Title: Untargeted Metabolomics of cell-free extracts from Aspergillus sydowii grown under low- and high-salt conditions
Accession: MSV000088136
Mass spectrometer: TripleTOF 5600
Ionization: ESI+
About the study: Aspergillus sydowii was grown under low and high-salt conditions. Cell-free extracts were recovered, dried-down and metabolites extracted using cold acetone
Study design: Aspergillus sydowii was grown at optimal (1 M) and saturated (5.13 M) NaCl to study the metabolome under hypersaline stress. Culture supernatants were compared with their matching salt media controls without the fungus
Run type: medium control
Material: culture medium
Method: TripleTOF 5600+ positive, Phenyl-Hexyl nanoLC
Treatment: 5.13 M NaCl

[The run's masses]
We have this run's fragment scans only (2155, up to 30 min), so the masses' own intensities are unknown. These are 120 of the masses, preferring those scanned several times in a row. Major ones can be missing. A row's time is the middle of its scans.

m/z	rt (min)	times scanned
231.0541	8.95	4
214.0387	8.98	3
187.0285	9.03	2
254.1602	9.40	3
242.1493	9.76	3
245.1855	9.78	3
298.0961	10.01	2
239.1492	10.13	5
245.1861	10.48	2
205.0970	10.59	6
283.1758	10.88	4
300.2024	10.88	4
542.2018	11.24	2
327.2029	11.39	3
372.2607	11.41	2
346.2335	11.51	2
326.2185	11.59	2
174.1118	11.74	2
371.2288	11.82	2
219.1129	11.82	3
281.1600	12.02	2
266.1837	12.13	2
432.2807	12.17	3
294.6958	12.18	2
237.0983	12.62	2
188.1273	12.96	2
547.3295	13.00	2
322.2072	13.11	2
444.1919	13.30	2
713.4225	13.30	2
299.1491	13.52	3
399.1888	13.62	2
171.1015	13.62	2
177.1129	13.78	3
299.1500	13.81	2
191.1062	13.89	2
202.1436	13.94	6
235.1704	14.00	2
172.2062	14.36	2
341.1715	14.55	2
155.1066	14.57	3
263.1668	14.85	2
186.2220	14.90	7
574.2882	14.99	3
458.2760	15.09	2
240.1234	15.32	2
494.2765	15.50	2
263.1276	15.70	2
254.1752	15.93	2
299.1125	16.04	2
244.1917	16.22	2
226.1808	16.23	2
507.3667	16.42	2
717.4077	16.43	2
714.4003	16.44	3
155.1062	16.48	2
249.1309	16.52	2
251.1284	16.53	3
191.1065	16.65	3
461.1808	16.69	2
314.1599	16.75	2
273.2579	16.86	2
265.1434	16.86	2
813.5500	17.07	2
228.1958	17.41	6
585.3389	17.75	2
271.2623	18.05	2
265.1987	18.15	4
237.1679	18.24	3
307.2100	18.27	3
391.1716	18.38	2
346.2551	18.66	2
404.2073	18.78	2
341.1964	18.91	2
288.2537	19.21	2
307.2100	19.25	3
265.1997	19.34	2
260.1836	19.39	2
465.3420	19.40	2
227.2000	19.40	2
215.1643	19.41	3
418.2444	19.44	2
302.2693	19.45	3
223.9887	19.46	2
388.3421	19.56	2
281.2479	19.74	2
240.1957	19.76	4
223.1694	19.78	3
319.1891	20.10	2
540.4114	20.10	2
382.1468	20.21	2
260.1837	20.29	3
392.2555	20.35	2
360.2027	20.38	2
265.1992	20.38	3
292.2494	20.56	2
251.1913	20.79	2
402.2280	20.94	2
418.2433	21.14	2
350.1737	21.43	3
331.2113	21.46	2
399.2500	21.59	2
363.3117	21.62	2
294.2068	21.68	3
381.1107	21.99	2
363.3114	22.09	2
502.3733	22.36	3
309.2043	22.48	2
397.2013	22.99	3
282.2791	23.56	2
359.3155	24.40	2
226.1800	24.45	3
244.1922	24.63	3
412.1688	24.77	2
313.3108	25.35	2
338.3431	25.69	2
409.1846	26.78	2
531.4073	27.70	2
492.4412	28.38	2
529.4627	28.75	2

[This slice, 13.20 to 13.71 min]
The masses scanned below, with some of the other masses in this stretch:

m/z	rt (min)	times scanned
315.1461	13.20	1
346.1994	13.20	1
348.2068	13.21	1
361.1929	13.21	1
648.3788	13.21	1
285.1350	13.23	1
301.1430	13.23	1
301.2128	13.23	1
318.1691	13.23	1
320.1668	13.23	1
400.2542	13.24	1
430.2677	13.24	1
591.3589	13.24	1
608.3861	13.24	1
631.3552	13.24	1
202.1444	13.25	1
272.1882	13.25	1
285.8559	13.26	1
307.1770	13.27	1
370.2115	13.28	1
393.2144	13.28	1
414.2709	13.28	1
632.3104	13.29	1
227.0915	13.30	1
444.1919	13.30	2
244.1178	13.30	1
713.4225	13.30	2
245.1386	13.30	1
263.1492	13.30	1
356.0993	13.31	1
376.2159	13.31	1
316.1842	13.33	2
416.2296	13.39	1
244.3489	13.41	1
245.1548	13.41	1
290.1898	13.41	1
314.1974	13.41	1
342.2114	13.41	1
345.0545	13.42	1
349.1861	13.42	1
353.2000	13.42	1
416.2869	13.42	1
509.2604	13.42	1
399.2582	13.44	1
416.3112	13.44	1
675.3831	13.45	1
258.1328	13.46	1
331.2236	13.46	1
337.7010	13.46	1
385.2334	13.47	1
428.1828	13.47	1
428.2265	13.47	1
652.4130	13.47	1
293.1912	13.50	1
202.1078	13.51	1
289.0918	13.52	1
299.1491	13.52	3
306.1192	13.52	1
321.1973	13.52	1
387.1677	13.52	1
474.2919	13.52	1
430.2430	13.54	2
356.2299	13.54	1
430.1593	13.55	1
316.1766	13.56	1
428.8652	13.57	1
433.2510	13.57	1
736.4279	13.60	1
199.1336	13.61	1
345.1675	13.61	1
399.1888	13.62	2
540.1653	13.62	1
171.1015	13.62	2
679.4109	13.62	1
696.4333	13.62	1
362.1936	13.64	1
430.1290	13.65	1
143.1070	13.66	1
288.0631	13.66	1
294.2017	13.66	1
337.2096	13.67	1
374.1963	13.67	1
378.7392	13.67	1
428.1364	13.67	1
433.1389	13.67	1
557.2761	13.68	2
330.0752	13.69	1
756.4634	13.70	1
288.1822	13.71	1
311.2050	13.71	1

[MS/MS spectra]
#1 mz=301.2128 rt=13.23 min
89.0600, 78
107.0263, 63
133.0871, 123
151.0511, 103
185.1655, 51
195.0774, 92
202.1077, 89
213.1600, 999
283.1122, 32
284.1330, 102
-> Tentative composition C15H29N2O4+. (p = 0.63).
Ranked candidates for C15H28N2O4 [M+H]+:
CCOC(=O)CCN1CCCN(CCC(=O)OCC)CC1, p=14%
none of these, p=86%
Peaks:
m/z 151.0511 C7H7N2O2+
m/z 185.1655 C10H21N2O+
m/z 202.1077 C9H16NO4+ loss of C6H13N
m/z 213.1600 C11H21N2O2+ loss of C4H8O2

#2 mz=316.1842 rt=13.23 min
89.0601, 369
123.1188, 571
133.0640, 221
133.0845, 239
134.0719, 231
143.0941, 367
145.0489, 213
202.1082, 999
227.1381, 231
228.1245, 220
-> Fragments with one fitting formula: 89.0601 C4H9O2+. No formula scored well. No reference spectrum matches.

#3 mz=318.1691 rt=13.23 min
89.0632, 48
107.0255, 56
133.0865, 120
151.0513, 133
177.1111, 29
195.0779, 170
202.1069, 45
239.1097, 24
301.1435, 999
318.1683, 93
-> Mass differences fit NH3 to 301.1435. No formula scored well. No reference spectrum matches.

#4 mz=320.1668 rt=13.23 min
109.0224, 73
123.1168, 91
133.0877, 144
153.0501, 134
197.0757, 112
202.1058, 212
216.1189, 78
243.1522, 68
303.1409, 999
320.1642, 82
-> Mass differences fit NH3 to 303.1409. Fragments with one fitting formula: 123.1168 C9H15+. No formula scored well. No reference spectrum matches.

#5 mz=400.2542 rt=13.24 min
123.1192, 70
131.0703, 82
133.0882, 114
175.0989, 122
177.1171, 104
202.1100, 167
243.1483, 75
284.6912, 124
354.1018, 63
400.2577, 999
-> No formula scored well. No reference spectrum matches.

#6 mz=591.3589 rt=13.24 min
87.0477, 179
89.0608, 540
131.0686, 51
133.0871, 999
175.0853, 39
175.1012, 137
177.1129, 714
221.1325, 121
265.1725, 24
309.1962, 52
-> Formula C26H54O14, ion [M+H]+. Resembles HO-PEG13-OH (OCCOCCOCCOCCOCCOCCOCCOCCOCCOCCOCCOCCOCCO) but not peak for peak; possibly an isomer.
Peaks:
m/z 89.0608 C4H9O2+
m/z 133.0871 C6H13O3+
m/z 177.1129 C8H17O4+

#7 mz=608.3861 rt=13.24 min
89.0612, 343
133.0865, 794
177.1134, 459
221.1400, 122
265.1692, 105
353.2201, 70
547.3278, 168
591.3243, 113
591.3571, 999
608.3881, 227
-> Elutes with scan 6, and the two masses fit one molecule, C26H54O14, as [M+H]+ there and [M+NH4]+ here. [M+NH4]+ of C26H54O14, probably HO-PEG13-OH, OCCOCCOCCOCCOCCOCCOCCOCCOCCOCCOCCOCCOCCO. (p = 0.84). Likely class: Organooxygen compounds.
Ranked candidates for C26H54O14 [M+NH4]+:
HO-PEG13-OH, OCCOCCOCCOCCOCCOCCOCCOCCOCCOCCOCCOCCOCCO, p=84%
none of these, p=16%
Peaks:
m/z 89.0612 C4H9O2+ from *CCOCCO
m/z 133.0865 C6H13O3+ from *CCOCCOCCO
m/z 177.1134 C8H17O4+ from *CCOCCOCCOCCO
m/z 221.1400 C10H21O5+ from *CCOCCOCCOCCOCCO
m/z 265.1692 C15H23NO3+•
m/z 591.3571 C26H55O14+ loss of NH3
m/z 608.3881 C26H58NO14+ (precursor)

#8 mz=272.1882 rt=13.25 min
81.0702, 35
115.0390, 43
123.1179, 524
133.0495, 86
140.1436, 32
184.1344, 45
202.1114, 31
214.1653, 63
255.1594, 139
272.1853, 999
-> Ion formula C14H26NO4+; adduct and structure open. (p = 1.00).
Peaks:
m/z 81.0702 C6H9+
m/z 115.0390 C5H7O3+
m/z 123.1179 C9H15+
m/z 133.0495 C5H9O4+
m/z 140.1436 C9H18N+
m/z 184.1344 C10H18NO2+ loss of C4H8O2
m/z 255.1594 C14H23O4+ loss of NH3
m/z 272.1853 C14H26NO4+ (precursor)

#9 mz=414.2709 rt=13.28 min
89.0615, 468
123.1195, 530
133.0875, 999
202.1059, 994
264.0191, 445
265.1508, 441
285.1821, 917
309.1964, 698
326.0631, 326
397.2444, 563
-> Mass differences fit NH3 to 397.2444. No formula scored well. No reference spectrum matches.

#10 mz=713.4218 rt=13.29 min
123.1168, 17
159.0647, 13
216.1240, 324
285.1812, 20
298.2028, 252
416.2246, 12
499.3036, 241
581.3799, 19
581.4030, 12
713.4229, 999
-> Fragments with one fitting formula: 123.1168 C9H15+. Tentative formulas, best first: C36H61N2O12+ 0.11. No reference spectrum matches.

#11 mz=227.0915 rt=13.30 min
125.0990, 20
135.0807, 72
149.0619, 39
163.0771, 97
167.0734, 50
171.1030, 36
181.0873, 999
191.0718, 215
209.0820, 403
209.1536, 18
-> C11H15O5+; most likely C11H14O5 as [M+H]+. No structure assigned. (p = 0.86).
Peaks:
m/z 135.0807 C9H11O+ loss of C2H4O4
m/z 163.0771 C10H11O2+ loss of CH2O2 + H2O
m/z 181.0873 C10H13O3+ loss of CH2O2
m/z 191.0718 C11H11O3+ loss of 2 H2O
m/z 209.0820 C11H13O4+ loss of H2O

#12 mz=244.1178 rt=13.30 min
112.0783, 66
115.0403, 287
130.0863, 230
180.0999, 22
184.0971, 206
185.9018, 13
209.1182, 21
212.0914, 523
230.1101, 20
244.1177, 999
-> C11H18NO5+; most likely C11H17NO5 as [M+H]+. No structure assigned. (p = 0.71).
Peaks:
m/z 115.0403 C5H7O3+
m/z 130.0863 C6H12NO2+
m/z 184.0971 C9H14NO3+ loss of C2H4O2
m/z 212.0914 C10H14NO4+ loss of CH4O
m/z 244.1177 C11H18NO5+ (precursor)

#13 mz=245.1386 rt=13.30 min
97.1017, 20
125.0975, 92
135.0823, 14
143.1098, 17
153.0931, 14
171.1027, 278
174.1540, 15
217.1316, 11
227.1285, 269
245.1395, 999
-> Ion formula C12H21O5+; adduct and structure open. (p = 1.00).
Peaks:
m/z 97.1017 C7H13+
m/z 125.0975 C8H13O+
m/z 171.1027 C9H15O3+ loss of C3H6O2
m/z 227.1285 C12H19O4+ loss of H2O
m/z 245.1395 C12H21O5+ (precursor)

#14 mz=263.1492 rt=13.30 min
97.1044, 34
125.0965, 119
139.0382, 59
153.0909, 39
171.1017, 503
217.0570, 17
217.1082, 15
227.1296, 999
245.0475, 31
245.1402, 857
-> C12H23O6+; most likely C12H22O6 as [M+H]+. No structure assigned. (p = 0.96).
Peaks:
m/z 125.0965 C8H13O+
m/z 171.1017 C9H15O3+ loss of C3H8O3
m/z 227.1296 C12H19O4+ loss of 2 H2O
m/z 245.1402 C12H21O5+ loss of H2O

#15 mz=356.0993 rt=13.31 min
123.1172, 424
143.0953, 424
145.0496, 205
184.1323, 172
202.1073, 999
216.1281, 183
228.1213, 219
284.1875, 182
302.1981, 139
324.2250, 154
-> Fragments with one fitting formula: 123.1172 C9H15+. No formula scored well. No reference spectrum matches.

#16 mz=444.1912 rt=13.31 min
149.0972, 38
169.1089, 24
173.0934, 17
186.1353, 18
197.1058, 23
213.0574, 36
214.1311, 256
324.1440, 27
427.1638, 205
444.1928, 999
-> C18H30N5O6S+; most likely C18H29N5O6S as [M+H]+. No structure assigned. (p = 0.98). Likely class: Carboxylic acids and derivatives.
Peaks:
m/z 149.0972 C10H13O+
m/z 169.1089 C7H13N4O+
m/z 173.0934 C7H13N2O3+
m/z 186.1353 C7H16N5O+
m/z 214.1311 C8H16N5O2+
m/z 427.1638 C18H27N4O6S+ loss of NH3
m/z 444.1928 C18H30N5O6S+ (precursor)

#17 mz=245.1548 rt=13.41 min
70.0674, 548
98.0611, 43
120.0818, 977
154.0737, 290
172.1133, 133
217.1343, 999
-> Fragments with one fitting formula: 172.1133 C12H14N+. No formula scored well. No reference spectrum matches.

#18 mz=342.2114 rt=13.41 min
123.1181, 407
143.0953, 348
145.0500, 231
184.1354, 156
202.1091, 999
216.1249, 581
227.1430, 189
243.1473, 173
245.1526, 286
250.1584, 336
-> Fragments with one fitting formula: 123.1181 C9H15+. No formula scored well. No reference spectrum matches.

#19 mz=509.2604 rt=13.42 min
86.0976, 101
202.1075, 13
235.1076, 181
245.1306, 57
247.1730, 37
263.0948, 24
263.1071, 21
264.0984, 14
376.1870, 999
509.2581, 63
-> C24H37N4O8+; most likely C24H36N4O8 as [M+H]+. No structure assigned. (p = 0.92). Likely class: Polypeptides.
Peaks:
m/z 86.0976 C5H12N+
m/z 235.1076 C12H15N2O3+
m/z 245.1306 C14H17N2O2+
m/z 376.1870 C19H26N3O5+
m/z 509.2581 C24H37N4O8+ (precursor)

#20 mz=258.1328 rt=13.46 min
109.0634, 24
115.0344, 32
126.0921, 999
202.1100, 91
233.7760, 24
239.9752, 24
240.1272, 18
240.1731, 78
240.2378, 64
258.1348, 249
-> Mass differences fit C5H8O4 to 126.0921. Tentative formulas, best first: C12H20NO5+ 0.09. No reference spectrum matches.

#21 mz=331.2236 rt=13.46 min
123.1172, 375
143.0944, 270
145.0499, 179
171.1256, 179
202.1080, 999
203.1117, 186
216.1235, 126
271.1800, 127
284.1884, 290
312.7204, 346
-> Fragments with one fitting formula: 123.1172 C9H15+. No formula scored well. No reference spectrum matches.

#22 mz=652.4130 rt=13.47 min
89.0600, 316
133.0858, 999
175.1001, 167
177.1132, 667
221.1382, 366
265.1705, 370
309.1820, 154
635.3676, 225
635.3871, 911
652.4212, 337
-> Tentative: HO-PEG14-OH (C28H58O15, [M+NH4]+), OCCOCCOCCOCCOCCOCCOCCOCCOCCOCCOCCOCCOCCOCCO, or a close isomer.
Peaks:
m/z 89.0600 C4H9O2+
m/z 133.0858 C6H13O3+
m/z 175.1001 C11H13NO+•
m/z 177.1132 C8H17O4+
m/z 221.1382 C10H21O5+
m/z 635.3871 C28H59O15+ loss of NH3
m/z 652.4212 C28H62NO15+ (precursor)

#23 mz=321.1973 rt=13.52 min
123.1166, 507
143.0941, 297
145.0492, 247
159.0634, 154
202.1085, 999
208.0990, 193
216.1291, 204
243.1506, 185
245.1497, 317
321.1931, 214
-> Mass differences fit C6H6 to 243.1506. No formula scored well. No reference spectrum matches.

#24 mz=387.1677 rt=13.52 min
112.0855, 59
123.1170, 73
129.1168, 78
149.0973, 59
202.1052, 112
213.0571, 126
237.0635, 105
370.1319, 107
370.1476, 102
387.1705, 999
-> Tentative composition C16H27N4O5S+. (p = 0.58).
Ranked candidates for C16H26N4O5S [M+H]+:
COc1cc(C)c(S(=O)(=O)NC(N)=NCCCC(N)C(=O)O)c(C)c1C, p=37%
none of these, p=63%
Peaks:
m/z 123.1170 C9H15+
m/z 149.0973 C10H13O+
m/z 237.0635 C9H9N4O4+
m/z 387.1705 C16H27N4O5S+ (precursor)

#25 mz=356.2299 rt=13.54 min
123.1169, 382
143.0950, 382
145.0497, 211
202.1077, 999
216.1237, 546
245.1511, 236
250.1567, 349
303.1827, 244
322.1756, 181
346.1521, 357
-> Fragments with one fitting formula: 123.1169 C9H15+. No formula scored well. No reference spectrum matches.

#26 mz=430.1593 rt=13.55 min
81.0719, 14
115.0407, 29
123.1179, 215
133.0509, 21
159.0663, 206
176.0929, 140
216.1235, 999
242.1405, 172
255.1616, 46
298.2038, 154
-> Fragments with one fitting formula: 123.1179 C9H15+. Tentative formulas, best first: C17H30NNaO8P+ 0.09. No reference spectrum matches.

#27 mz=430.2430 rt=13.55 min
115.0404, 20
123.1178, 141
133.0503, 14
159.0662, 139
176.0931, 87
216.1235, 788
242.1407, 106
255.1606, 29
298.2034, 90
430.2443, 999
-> [M+H]+ of C21H35NO8, probably COC(=O)CCC(=O)OCCN1C(C)(C)CC(OC(=O)CCC(=O)OC)CC1(C)C. (p = 0.77). Likely class: Carboxylic acids and derivatives.
Ranked candidates for C21H35NO8 [M+H]+:
COC(=O)CCC(=O)OCCN1C(C)(C)CC(OC(=O)CCC(=O)OC)CC1(C)C, p=77%
none of these, p=23%
Peaks:
m/z 123.1178 C9H15+
m/z 159.0662 C7H11O4+ from *CCOC(=O)CCC(=O)OC
m/z 176.0931 C7H14NO4+
m/z 216.1235 C10H18NO4+
m/z 242.1407 C12H20NO4+
m/z 298.2034 C16H28NO4+
m/z 430.2443 C21H36NO8+ (precursor)

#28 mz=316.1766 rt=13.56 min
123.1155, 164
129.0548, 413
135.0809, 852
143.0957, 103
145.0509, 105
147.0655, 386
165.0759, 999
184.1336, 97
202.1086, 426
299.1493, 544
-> Ion formula C15H26NO6+; adduct and structure open. (p = 0.97).
Peaks:
m/z 129.0548 C6H9O3+
m/z 135.0809 C9H11O+
m/z 145.0509 C6H9O4+
m/z 147.0655 C6H11O4+
m/z 165.0759 C6H13O5+
m/z 184.1336 C10H18NO2+
m/z 202.1086 C9H16NO4+
m/z 299.1493 C15H23O6+ loss of NH3

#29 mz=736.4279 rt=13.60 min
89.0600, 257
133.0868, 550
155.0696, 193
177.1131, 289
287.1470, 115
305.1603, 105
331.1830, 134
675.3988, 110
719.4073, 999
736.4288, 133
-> Tentative composition C32H66NO17+. (p = 0.56).
Peaks:
m/z 89.0600 C4H9O2+
m/z 133.0868 C6H13O3+
m/z 177.1131 C8H17O4+
m/z 305.1603 C14H25O7+
m/z 719.4073 C32H63O17+ loss of NH3
m/z 736.4288 C32H66NO17+ (precursor)

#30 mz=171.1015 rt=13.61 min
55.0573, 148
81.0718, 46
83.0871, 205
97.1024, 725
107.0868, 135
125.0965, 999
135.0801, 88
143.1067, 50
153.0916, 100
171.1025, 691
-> Ion formula C9H15O3+; adduct and structure open. (p = 1.00).
Ranked candidates for C9H14O3 [M+H]+:
3-butyl-3-methyloxolane-2,5-dione, CCCCC1(C)CC(=O)OC1=O, p=6%
4-butyloxane-2,6-dione, CCCCC1CC(=O)OC(=O)C1, p=4%
none of these, p=90%
Peaks:
m/z 97.1024 C7H13+ loss of C2H2O3
m/z 107.0868 C8H11+ loss of CH2O2 + H2O
m/z 125.0965 C8H13O+ loss of CH2O2
m/z 135.0801 C9H11O+ loss of 2 H2O
m/z 143.1067 C8H15O2+ loss of CO
m/z 153.0916 C9H13O2+ loss of H2O
m/z 171.1025 C9H15O3+ (precursor)

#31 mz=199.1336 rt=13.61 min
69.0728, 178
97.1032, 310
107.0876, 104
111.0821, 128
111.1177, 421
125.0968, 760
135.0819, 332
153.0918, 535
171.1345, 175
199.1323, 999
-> Ion formula C11H19O3+; adduct and structure open. (p = 1.00).
Peaks:
m/z 111.0821 C7H11O+ loss of C4H8O2
m/z 111.1177 C8H15+ loss of C3H4O3
m/z 125.0968 C8H13O+ loss of C3H6O2
m/z 135.0819 C9H11O+
m/z 153.0918 C9H13O2+ loss of C2H6O
m/z 199.1323 C11H19O3+ (precursor)

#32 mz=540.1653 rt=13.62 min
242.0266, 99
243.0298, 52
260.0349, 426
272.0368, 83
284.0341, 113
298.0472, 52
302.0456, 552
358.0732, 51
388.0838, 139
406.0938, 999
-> Tentative formulas, best first: C26H31NNaO8S+ 0.08. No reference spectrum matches.

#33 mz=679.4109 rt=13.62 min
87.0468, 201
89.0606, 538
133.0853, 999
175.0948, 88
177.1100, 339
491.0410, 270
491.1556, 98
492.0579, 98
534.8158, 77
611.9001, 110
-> Tentative composition C30H63O16+. This ion alone may not settle the call. (p = 0.80).
Peaks:
m/z 89.0606 C4H9O2+
m/z 133.0853 C6H13O3+

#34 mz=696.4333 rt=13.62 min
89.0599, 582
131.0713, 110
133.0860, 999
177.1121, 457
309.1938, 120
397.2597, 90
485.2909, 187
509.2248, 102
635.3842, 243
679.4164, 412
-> [M+NH4]+ of C30H62O16, probably HO-PEG15-OH, OCCOCCOCCOCCOCCOCCOCCOCCOCCOCCOCCOCCOCCOCCOCCO. (p = 0.72).
Ranked candidates for C30H62O16 [M+NH4]+:
HO-PEG15-OH, OCCOCCOCCOCCOCCOCCOCCOCCOCCOCCOCCOCCOCCOCCOCCO, p=72%
none of these, p=28%
Peaks:
m/z 89.0599 C4H9O2+ from *CCOCCO
m/z 131.0713 C6H11O3+
m/z 133.0860 C6H13O3+ from *CCOCCOCCO
m/z 177.1121 C8H17O4+ from *CCOCCOCCOCCO
m/z 309.1938 C14H29O7+ from *CCOCCOCCOCCOCCOCCOCCO
m/z 635.3842 C28H59O15+ from *OCCOCCOCCOCCOCCOCCOCCOCCOCCOCCOCCOCCOCCOCCO
m/z 679.4164 C30H63O16+ loss of NH3

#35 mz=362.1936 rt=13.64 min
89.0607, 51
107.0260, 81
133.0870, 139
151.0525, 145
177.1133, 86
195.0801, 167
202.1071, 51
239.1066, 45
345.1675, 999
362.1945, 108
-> Mass differences fit NH3 to 345.1675. Fragments with one fitting formula: 133.0870 C6H13O3+, 89.0607 C4H9O2+. Tentative formulas, best first: C18H29NNaO5+ 0.17. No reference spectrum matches.

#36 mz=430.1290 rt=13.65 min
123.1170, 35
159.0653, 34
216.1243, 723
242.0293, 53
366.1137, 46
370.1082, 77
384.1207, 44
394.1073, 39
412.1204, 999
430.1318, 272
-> Mass differences fit H2O to 412.1204. Tentative formulas, best first: C17H24N3O8S+ 0.61. If right, neutral C17H23N3O8S, [M+H]+. Under C17H24N3O8S+: fragment formulas: 412.1204 C17H22N3O7S+, 370.1082 C15H20N3O6S+, 366.1137 C16H20N3O5S+, 242.0293 C9H8NO7+, 216.1243 C10H18NO4+. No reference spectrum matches.

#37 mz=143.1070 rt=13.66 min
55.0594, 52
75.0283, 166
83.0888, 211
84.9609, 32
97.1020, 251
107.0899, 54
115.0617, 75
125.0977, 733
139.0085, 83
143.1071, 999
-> Ion formula C8H15O2+; adduct and structure open. This ion alone may not settle the call. (p = 0.96).
Peaks:
m/z 97.1020 C7H13+ loss of CH2O2
m/z 125.0977 C8H13O+ loss of H2O
m/z 143.1071 C8H15O2+ (precursor)

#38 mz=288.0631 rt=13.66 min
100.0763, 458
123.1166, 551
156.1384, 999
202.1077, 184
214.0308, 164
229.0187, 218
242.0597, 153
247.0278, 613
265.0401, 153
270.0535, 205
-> Mass differences fit H2O to 270.0535, CH2O2 to 242.0597. No formula scored well. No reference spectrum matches.

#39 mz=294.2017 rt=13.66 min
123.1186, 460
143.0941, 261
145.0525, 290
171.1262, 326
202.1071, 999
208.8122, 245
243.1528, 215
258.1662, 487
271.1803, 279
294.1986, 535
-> Fragments with one fitting formula: 123.1186 C9H15+. No formula scored well. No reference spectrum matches.

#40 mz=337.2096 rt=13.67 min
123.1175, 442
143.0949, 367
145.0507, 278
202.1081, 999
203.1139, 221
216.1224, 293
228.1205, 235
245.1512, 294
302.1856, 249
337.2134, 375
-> Fragments with one fitting formula: 123.1175 C9H15+. No formula scored well. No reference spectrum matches.

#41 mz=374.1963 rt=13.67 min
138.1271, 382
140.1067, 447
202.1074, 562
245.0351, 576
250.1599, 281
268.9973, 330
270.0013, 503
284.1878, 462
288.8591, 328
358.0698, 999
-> No formula scored well. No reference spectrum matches.

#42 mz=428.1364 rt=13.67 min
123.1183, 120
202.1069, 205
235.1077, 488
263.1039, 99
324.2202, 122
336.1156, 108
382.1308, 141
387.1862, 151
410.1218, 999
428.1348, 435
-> Mass differences fit CH2O2 to 382.1308. Fragments with one fitting formula: 123.1183 C9H15+. No formula scored well. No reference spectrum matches.

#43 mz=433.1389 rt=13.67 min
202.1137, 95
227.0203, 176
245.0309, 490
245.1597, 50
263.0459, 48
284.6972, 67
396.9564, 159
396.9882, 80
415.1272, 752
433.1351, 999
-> Tentative formulas, best first: C16H25N4O8S+ 0.10. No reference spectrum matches.

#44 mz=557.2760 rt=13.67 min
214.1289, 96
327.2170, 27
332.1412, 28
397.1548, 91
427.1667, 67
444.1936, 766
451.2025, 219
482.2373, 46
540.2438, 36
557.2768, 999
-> Tentative composition C24H41N6O7S+. (p = 0.71). Likely class: Carboxylic acids and derivatives.
Peaks:
m/z 397.1548 C17H25N4O5S+
m/z 427.1667 C18H27N4O6S+
m/z 451.2025 C21H31N4O5S+
m/z 482.2373 C23H36N3O6S+ loss of CH5N3O
m/z 557.2768 C24H41N6O7S+ (precursor)

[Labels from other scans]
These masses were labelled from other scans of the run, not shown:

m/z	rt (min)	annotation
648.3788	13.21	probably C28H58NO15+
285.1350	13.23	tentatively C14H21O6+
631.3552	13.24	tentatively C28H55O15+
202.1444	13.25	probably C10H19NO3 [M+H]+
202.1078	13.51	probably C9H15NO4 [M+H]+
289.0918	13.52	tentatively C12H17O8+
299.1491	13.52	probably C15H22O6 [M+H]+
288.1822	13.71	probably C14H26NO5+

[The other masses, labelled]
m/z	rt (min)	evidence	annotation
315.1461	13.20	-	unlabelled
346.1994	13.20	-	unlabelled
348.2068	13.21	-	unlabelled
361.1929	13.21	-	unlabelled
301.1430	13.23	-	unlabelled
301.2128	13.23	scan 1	tentatively C15H29N2O4+
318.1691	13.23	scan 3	unlabelled
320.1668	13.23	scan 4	unlabelled
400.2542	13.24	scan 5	unlabelled
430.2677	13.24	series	probably a PEG-type polymer or detergent, in a series with steps of C2H4O
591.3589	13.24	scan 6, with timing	probably [M+H]+ of the molecule that gives 608.3861 (likely HO-PEG13-OH), usually a lab contaminant
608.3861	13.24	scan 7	likely HO-PEG13-OH, C26H54O14 [M+NH4]+, usually a lab contaminant
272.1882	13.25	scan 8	C14H26NO4+
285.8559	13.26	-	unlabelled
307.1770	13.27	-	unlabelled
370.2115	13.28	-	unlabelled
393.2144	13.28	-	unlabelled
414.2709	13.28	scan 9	unlabelled
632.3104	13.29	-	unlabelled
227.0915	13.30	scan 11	probably C11H14O5 [M+H]+
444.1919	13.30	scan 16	probably C18H29N5O6S [M+H]+
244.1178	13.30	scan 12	probably C11H17NO5 [M+H]+
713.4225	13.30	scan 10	unlabelled
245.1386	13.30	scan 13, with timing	probably [M+H-H2O]+ of the molecule that gives 263.1492 (C12H22O6)
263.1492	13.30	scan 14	probably C12H22O6 [M+H]+
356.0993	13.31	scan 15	unlabelled
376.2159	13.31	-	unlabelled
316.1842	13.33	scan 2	unlabelled
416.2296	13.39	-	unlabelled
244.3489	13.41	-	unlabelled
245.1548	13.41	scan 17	unlabelled
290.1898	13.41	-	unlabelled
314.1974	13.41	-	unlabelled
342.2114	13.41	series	probably a PEG-type polymer or detergent, in a series with steps of C2H4O
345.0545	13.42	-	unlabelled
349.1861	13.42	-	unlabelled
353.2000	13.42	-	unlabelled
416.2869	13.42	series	probably a PEG-type polymer or detergent, in a series with steps of C2H4O
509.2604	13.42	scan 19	probably C24H36N4O8 [M+H]+
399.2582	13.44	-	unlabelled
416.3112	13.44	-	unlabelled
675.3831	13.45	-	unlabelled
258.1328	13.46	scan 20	unlabelled
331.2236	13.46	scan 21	unlabelled
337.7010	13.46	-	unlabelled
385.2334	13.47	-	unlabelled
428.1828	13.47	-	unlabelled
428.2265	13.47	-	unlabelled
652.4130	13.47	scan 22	tentatively HO-PEG14-OH or an isomer, C28H58O15 [M+NH4]+, usually a lab contaminant
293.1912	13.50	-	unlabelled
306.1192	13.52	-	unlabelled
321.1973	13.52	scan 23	unlabelled
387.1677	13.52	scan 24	tentatively C16H27N4O5S+
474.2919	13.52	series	probably a PEG-type polymer or detergent, in a series with steps of C2H4O
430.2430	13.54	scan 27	likely COC(=O)CCC(=O)OCCN1C(C)(C)CC(OC(=O)CCC(=O)OC)CC1(C)C, C21H35NO8 [M+H]+, usually a lab contaminant
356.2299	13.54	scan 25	unlabelled
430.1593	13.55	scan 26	unlabelled
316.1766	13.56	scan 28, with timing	probably [M+NH4]+ of the molecule that gives 299.1491 (C15H22O6)
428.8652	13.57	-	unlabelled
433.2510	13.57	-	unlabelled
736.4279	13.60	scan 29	tentatively C32H66NO17+
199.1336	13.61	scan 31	C11H19O3+
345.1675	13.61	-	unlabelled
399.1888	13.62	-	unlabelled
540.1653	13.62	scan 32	unlabelled
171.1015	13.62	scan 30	C9H15O3+
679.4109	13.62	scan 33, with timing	probably [M+H]+ of the molecule that gives 696.4333 (likely HO-PEG15-OH), usually a lab contaminant
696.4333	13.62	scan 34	likely HO-PEG15-OH, C30H62O16 [M+NH4]+, usually a lab contaminant
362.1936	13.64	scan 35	unlabelled
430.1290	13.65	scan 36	unlabelled
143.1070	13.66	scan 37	probably C8H15O2+
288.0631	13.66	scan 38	unlabelled
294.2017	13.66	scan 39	unlabelled
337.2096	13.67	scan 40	unlabelled
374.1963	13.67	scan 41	unlabelled
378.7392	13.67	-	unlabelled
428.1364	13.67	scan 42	unlabelled
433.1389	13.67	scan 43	unlabelled
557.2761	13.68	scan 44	tentatively C24H41N6O7S+
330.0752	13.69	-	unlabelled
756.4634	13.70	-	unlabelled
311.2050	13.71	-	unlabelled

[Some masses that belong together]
- At 13.24 min, 2 masses probably come from one molecule, likely HO-PEG13-OH (C26H54O14), usually a lab contaminant: 608.3861 [M+NH4]+ and 591.3589 [M+H]+.
- At 13.30 min, 2 masses probably come from one molecule, C12H22O6: 263.1492 [M+H]+ and 245.1386 [M+H-H2O]+.
- At 13.52 min, 2 masses probably come from one molecule, C15H22O6: 299.1491 [M+H]+ and 316.1766 [M+NH4]+.
- At 13.62 min, 2 masses probably come from one molecule, likely HO-PEG15-OH (C30H62O16), usually a lab contaminant: 696.4333 [M+NH4]+ and 679.4109 [M+H]+.